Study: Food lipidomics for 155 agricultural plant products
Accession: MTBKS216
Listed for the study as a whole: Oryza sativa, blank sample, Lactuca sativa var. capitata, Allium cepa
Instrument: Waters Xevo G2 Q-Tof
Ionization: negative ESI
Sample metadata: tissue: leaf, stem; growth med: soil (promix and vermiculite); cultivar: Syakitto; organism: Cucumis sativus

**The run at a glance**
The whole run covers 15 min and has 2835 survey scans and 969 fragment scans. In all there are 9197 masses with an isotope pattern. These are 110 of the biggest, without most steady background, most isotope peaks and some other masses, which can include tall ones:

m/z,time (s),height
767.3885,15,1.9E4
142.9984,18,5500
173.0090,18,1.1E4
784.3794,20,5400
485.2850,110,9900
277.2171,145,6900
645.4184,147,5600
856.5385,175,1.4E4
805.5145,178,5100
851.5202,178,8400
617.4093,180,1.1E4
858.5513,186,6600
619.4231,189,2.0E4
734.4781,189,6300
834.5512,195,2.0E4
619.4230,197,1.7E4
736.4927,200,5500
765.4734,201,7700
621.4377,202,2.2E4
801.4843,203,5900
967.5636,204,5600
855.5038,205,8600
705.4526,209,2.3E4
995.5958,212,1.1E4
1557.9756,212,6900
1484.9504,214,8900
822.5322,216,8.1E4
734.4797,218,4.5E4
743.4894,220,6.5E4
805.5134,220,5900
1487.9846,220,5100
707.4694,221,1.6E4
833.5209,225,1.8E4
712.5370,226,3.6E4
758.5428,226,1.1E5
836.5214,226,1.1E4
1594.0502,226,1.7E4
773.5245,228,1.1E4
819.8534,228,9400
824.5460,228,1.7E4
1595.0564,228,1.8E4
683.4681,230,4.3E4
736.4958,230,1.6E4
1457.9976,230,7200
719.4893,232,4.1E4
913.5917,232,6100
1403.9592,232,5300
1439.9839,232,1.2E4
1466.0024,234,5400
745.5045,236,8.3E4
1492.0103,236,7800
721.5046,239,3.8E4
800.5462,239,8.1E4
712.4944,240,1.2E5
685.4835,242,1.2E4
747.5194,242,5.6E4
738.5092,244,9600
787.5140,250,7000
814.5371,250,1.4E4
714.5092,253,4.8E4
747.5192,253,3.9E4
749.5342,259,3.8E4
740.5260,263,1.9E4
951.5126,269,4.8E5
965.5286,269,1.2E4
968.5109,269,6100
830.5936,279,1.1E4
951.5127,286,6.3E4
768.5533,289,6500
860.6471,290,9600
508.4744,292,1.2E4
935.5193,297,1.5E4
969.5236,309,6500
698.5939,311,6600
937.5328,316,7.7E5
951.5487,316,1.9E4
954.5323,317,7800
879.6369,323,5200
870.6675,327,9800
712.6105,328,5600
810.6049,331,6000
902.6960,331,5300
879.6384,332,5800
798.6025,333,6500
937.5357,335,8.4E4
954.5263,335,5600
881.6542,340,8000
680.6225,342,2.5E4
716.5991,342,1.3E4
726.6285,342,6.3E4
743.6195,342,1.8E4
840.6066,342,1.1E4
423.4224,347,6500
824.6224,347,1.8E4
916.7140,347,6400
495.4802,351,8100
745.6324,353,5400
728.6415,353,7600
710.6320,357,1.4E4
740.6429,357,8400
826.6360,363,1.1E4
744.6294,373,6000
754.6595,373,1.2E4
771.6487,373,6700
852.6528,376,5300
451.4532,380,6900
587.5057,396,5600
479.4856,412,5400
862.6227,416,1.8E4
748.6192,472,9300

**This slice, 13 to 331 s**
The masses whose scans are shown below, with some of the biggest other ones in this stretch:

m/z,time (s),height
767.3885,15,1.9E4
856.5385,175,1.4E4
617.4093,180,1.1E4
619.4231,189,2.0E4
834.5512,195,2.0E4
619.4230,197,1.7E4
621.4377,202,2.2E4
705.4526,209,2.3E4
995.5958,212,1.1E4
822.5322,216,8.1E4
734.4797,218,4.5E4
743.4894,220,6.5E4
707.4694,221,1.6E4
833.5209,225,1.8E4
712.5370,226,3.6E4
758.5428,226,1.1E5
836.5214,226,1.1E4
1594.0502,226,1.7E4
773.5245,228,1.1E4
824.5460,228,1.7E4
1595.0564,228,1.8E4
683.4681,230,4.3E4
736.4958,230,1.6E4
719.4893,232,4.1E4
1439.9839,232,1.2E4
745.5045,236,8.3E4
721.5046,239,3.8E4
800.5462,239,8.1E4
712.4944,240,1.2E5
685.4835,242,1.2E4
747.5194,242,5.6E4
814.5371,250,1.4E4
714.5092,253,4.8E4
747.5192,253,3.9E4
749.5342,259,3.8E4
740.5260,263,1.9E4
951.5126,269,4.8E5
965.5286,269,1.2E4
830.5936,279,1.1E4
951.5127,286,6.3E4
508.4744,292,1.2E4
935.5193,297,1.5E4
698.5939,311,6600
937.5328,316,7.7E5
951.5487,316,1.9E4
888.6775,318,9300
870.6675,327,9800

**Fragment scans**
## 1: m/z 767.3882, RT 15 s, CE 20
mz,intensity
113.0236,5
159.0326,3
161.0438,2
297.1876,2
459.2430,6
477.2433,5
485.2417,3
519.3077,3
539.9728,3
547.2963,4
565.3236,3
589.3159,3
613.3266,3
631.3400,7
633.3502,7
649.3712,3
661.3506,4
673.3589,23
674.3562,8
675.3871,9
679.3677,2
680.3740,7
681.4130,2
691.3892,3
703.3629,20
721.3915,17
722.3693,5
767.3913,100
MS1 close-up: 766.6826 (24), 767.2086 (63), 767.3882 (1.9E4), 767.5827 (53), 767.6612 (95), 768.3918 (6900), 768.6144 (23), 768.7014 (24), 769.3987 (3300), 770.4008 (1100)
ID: Tentative composition C39H59O15-.

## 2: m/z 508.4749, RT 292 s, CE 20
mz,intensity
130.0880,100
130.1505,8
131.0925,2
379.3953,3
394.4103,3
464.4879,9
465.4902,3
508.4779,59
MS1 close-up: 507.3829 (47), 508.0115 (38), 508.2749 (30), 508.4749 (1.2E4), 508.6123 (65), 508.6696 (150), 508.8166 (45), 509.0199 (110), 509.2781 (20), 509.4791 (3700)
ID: C32H62NO3-; most likely C32H63NO3 as [M-H]-. No structure assigned. Estimated probability 0.97.
Structure candidates for C32H63NO3 [M-H]-, most likely first: 0.16 2-(hexacosanoylamino)-4-methylpentanoic acid, CCCCCCCCCCCCCCCCCCCCCCCCCC(=O)NC(CC(C)C)C(=O)O (in silico); 0.09 2-(hexacosanoylamino)-3-methylpentanoic acid, CCCCCCCCCCCCCCCCCCCCCCCCCC(=O)NC(C(=O)O)C(C)CC (in silico); 0.75 other
Peaks: 130.0880 C6H12NO2-; 508.4779 precursor

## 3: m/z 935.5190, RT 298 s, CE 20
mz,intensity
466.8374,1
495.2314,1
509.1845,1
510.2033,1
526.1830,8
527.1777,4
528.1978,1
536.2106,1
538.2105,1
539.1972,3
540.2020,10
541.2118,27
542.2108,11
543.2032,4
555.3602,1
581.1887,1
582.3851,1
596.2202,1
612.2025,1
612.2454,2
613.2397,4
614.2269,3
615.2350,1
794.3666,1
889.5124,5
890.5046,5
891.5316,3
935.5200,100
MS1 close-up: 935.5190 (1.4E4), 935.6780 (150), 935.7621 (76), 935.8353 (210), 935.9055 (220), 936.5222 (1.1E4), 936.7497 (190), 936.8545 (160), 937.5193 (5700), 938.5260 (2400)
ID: Losses from the precursor: CO2 to 891.5316, CH2O2 to 889.5124.

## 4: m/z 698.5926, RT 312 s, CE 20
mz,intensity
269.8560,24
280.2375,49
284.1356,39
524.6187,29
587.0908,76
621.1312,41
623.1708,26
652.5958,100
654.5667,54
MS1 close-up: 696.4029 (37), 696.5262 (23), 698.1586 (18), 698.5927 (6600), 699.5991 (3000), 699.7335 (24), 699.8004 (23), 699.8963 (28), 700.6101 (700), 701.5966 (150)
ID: Tentative composition C41H80NO7-. A better scan would help confirm this. Some main peaks are unassigned, so the spectrum may be mixed.

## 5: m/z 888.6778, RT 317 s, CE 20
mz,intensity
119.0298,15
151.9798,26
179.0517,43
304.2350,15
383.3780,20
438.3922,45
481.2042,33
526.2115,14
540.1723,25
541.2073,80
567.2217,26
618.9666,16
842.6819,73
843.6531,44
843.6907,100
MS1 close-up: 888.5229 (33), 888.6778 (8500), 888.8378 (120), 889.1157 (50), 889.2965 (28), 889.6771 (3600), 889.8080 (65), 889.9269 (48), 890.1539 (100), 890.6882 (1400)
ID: Tentative composition C49H94NO12-. Some main peaks are unassigned, so the spectrum may be mixed.

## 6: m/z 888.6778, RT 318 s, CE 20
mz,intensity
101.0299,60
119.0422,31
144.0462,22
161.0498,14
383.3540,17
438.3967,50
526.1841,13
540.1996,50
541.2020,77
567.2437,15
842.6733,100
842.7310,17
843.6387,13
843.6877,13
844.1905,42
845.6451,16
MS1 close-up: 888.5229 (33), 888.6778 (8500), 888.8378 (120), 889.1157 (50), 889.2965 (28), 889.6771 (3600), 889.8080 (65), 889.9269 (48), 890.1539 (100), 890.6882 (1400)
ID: Tentative composition C49H94NO12-. A better scan would help confirm this. Some main peaks are unassigned, so the spectrum may be mixed.

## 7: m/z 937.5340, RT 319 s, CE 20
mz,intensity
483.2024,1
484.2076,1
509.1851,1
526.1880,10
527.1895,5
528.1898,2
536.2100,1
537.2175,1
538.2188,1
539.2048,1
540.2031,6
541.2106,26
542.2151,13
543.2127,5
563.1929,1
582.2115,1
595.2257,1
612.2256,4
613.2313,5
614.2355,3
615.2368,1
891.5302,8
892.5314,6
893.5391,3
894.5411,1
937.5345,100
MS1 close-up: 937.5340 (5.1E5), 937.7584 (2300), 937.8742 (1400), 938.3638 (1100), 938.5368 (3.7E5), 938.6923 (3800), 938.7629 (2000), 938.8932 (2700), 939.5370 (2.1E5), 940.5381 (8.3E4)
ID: Losses from the precursor: CO2 to 893.5391, CH2O2 to 891.5302.

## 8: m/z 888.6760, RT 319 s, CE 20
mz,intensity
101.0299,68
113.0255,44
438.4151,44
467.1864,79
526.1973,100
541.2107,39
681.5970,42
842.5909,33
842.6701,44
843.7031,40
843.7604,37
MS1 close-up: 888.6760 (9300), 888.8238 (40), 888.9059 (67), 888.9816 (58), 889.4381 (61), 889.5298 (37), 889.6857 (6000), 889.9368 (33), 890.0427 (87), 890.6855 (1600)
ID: Ion formula C49H94NO12-; adduct and structure open. A better scan would help confirm this. Some main peaks are unassigned, so the spectrum may be mixed.

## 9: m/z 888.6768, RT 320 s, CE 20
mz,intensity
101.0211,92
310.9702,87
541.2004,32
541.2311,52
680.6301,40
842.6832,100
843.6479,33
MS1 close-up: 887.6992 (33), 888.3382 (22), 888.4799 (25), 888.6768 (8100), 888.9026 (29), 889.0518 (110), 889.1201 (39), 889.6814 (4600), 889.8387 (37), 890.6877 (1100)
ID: Tentative composition C49H94NO12-.

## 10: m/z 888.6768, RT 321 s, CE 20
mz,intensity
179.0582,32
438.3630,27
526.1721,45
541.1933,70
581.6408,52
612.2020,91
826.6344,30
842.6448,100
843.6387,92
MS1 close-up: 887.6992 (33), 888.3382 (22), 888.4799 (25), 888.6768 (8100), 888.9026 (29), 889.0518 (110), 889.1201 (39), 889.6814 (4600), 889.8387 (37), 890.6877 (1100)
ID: Tentative composition C49H94NO12-. A better scan would help confirm this.

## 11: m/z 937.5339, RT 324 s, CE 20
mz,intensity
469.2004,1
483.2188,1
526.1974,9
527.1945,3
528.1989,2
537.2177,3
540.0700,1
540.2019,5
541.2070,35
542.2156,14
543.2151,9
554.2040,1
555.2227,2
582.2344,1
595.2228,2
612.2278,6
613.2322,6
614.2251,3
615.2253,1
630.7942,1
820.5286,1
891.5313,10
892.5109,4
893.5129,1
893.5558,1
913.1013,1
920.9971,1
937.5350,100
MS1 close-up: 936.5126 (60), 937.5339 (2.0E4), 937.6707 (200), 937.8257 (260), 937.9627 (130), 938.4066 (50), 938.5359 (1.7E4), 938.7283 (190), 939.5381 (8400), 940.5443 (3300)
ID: Losses from the precursor: CH3NO to 892.5109, CH2O2 to 891.5313.

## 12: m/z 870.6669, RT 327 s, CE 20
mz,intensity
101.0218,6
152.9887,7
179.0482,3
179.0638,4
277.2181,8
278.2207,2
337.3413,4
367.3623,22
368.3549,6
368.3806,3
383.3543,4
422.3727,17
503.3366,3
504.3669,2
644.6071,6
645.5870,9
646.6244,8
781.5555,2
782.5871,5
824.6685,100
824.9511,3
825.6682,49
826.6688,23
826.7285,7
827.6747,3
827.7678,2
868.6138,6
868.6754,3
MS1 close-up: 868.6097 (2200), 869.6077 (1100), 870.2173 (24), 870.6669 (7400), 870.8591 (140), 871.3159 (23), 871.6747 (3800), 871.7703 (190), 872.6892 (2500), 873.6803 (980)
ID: Tentative composition C49H92NO11-. Estimated probability 0.76.
Peaks: 368.3549 C23H46NO2-; 645.5870 C42H77O4-; 824.6685 C48H90NO9- (loss of CH2O2); 825.6682 C48H91NO9-•

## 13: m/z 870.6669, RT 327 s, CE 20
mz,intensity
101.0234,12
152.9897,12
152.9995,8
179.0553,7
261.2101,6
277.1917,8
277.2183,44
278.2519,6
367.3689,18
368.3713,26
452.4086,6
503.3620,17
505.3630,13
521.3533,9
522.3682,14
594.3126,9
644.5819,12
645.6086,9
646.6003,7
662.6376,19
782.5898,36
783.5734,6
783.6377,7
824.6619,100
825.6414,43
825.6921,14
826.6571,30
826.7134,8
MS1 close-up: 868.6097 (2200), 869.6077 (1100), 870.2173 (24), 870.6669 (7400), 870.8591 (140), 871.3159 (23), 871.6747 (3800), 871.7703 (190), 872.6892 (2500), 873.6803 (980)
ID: Tentative composition C49H92NO11-. Estimated probability 0.66.
Peaks: 101.0234 C4H5O3-; 179.0553 C6H11O6-; 452.4086 C28H54NO3-; 503.3620 C27H51O8-; 522.3682 C26H52NO9-; 644.5819 C38H78NO6-; 646.6003 C38H80NO6-; 662.6376 C47H82O-•; 782.5898 C48H80NO7-; 783.6377 C46H87O9- (loss of C3H5NO2); 824.6619 C48H90NO9- (loss of CH2O2); 825.6414 C48H89O10- (loss of CH3NO); 826.6571 C48H90O10-•

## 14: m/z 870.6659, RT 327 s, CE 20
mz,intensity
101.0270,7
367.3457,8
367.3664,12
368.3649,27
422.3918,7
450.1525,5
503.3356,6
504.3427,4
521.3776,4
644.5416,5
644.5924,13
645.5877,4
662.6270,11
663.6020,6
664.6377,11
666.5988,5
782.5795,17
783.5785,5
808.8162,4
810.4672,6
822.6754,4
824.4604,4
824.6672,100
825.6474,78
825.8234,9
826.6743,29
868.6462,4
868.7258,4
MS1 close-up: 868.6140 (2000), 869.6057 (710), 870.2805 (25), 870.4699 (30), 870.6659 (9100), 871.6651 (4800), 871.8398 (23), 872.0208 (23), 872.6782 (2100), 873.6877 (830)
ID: Tentative composition C49H92NO11-. Estimated probability 0.66.
Peaks: 662.6270 C46H80NO-; 782.5795 C44H80NO10- (loss of C5H12O); 824.6672 C48H90NO9- (loss of CH2O2); 825.6474 C48H89O10- (loss of CH3NO); 826.6743 C48H92NO9- (loss of CO2)

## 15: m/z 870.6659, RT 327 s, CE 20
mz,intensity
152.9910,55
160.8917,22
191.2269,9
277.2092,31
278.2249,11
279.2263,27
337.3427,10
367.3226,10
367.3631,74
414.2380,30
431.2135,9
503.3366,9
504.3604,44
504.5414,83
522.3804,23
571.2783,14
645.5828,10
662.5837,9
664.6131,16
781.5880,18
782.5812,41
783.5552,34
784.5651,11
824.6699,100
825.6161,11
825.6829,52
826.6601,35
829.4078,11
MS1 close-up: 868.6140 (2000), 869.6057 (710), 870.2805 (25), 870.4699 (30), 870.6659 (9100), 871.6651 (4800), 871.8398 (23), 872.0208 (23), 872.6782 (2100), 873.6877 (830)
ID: Ion formula C49H92NO11-; adduct and structure open. A better scan would help confirm this.

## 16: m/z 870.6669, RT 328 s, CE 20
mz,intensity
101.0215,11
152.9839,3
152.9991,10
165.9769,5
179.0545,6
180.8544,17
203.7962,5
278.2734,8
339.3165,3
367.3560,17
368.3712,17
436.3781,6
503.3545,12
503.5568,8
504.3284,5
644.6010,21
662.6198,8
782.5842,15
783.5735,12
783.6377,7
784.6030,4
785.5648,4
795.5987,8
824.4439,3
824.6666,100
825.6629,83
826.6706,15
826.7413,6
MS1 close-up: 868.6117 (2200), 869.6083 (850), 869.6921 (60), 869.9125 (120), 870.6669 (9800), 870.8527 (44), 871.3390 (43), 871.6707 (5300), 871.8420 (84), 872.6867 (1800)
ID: Ion formula C49H92NO11-; adduct and structure open.

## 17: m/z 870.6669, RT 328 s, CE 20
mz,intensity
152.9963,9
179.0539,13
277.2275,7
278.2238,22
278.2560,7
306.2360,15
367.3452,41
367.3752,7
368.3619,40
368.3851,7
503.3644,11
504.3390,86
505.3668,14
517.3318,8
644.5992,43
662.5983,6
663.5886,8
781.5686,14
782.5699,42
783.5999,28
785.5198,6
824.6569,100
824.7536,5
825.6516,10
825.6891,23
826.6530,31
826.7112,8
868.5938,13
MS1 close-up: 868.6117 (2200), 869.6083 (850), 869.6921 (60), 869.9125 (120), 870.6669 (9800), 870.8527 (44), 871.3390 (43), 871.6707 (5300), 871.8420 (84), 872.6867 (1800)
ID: Tentative composition C49H92NO11-. Estimated probability 0.76.
Peaks: 278.2238 C18H30O2-•; 306.2360 C23H30-•; 644.5992 C42H78NO3-; 662.5983 C38H80NO7-; 781.5686 C44H79NO10-•; 783.5999 C45H83O10- (loss of C4H9NO); 824.6569 C48H90NO9- (loss of CH2O2); 825.6516 C48H89O10- (loss of CH3NO); 826.6530 C48H90O10-•

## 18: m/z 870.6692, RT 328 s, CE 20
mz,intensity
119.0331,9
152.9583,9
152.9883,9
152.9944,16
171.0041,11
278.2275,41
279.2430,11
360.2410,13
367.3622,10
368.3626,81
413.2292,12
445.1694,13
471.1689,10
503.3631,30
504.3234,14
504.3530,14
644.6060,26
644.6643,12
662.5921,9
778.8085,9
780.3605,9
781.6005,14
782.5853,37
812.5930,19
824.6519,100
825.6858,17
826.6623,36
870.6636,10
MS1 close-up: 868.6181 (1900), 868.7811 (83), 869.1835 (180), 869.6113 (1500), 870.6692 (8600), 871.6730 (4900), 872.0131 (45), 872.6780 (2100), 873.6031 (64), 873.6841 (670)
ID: Ion formula C49H92NO11-; adduct and structure open. A better scan would help confirm this.

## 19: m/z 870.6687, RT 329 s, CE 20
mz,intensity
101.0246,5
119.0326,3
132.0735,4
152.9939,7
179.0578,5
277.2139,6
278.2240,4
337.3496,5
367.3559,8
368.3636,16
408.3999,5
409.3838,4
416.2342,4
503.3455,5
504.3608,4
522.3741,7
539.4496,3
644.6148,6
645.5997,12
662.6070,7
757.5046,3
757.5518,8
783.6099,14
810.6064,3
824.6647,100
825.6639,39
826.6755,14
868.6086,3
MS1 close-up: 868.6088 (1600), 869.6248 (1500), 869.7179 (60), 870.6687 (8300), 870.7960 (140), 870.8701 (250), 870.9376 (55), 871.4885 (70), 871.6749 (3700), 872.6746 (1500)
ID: Ion formula C49H92NO11-; adduct and structure open. Estimated probability 0.98. Likely class: Sphingolipids.
Peaks: 101.0246 C4H5O3-; 337.3496 C23H45O-; 367.3559 C24H47O2-; 409.3838 C30H49-; 644.6148 C46H78N-; 662.6070 C42H80NO4-; 757.5518 C42H77O11-; 824.6647 C48H90NO9- (loss of CH2O2); 826.6755 C48H92NO9- (loss of CO2)

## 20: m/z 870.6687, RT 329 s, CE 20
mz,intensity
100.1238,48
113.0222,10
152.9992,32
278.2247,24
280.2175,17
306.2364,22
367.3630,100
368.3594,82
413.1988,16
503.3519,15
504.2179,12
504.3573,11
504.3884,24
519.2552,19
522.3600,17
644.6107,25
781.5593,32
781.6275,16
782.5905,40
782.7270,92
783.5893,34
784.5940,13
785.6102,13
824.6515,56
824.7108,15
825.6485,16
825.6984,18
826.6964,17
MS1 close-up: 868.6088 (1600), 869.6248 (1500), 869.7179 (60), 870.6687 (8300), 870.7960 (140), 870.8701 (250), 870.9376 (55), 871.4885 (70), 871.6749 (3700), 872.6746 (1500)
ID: Tentative composition C49H92NO11-. Some main peaks are unassigned, so the spectrum may be mixed.

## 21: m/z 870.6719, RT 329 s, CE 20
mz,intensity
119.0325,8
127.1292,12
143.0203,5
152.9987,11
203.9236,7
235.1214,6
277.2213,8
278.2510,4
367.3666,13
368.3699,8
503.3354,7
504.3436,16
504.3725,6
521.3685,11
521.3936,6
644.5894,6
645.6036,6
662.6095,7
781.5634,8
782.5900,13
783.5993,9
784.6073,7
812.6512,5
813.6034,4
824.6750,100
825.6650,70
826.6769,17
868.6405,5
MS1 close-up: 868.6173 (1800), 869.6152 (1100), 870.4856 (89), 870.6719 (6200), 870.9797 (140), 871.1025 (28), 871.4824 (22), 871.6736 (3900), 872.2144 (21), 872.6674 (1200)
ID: Tentative composition C49H92NO11-.

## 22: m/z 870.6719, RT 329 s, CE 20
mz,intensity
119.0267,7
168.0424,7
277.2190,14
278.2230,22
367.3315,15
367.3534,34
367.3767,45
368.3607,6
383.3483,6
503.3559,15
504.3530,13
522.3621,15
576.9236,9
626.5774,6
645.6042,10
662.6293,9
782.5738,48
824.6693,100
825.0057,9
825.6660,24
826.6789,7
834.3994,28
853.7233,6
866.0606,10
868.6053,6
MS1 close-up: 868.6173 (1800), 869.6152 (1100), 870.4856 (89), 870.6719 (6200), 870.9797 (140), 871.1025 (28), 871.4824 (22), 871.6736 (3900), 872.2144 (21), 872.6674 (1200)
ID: Ion formula C49H92NO11-; adduct and structure open.

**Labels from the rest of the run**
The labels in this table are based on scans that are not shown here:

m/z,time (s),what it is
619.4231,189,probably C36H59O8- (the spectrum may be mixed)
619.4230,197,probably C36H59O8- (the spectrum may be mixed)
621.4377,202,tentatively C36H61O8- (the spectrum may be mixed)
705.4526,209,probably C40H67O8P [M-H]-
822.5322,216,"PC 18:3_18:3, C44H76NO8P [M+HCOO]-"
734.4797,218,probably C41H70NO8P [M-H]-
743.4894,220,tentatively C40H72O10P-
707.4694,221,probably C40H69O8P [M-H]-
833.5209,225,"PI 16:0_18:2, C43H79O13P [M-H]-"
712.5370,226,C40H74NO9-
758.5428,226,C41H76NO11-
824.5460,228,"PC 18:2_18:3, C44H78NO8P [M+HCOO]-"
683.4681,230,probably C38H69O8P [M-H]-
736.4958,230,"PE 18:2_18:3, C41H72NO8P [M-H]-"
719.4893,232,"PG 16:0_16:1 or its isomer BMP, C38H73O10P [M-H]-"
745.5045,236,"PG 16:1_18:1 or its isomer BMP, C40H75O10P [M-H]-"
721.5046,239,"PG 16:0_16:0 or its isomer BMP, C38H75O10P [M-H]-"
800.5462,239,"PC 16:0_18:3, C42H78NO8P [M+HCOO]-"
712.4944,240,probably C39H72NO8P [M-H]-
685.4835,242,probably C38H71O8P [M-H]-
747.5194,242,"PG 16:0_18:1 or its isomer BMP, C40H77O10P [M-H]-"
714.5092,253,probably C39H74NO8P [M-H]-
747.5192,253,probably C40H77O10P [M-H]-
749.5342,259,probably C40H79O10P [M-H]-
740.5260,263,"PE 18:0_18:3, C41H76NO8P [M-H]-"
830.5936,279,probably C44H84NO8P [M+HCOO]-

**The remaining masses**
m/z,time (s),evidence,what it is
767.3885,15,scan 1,tentatively C39H59O15-
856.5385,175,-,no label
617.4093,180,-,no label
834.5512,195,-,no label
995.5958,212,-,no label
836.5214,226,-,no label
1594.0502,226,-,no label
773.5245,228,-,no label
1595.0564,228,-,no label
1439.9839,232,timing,probably [2M-H]- of the molecule that gives 719.4893 (PG 16:0_16:1 or its isomer BMP)
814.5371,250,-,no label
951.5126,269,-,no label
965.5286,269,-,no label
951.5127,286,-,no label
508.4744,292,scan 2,probably C32H63NO3 [M-H]-
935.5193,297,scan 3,no label
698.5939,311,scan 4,tentatively C41H80NO7- (the spectrum may be mixed)
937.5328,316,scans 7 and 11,no label
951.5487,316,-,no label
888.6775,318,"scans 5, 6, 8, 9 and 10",tentatively C49H94NO12- (the spectrum may be mixed)
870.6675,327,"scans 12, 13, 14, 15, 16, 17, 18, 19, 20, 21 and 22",tentatively C49H92NO11-

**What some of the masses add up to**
- At 232 s, 2 masses probably come from one molecule, PG 16:0_16:1 or its isomer BMP (C38H73O10P): 719.4893 [M-H]- and 1439.9839 [2M-H]-.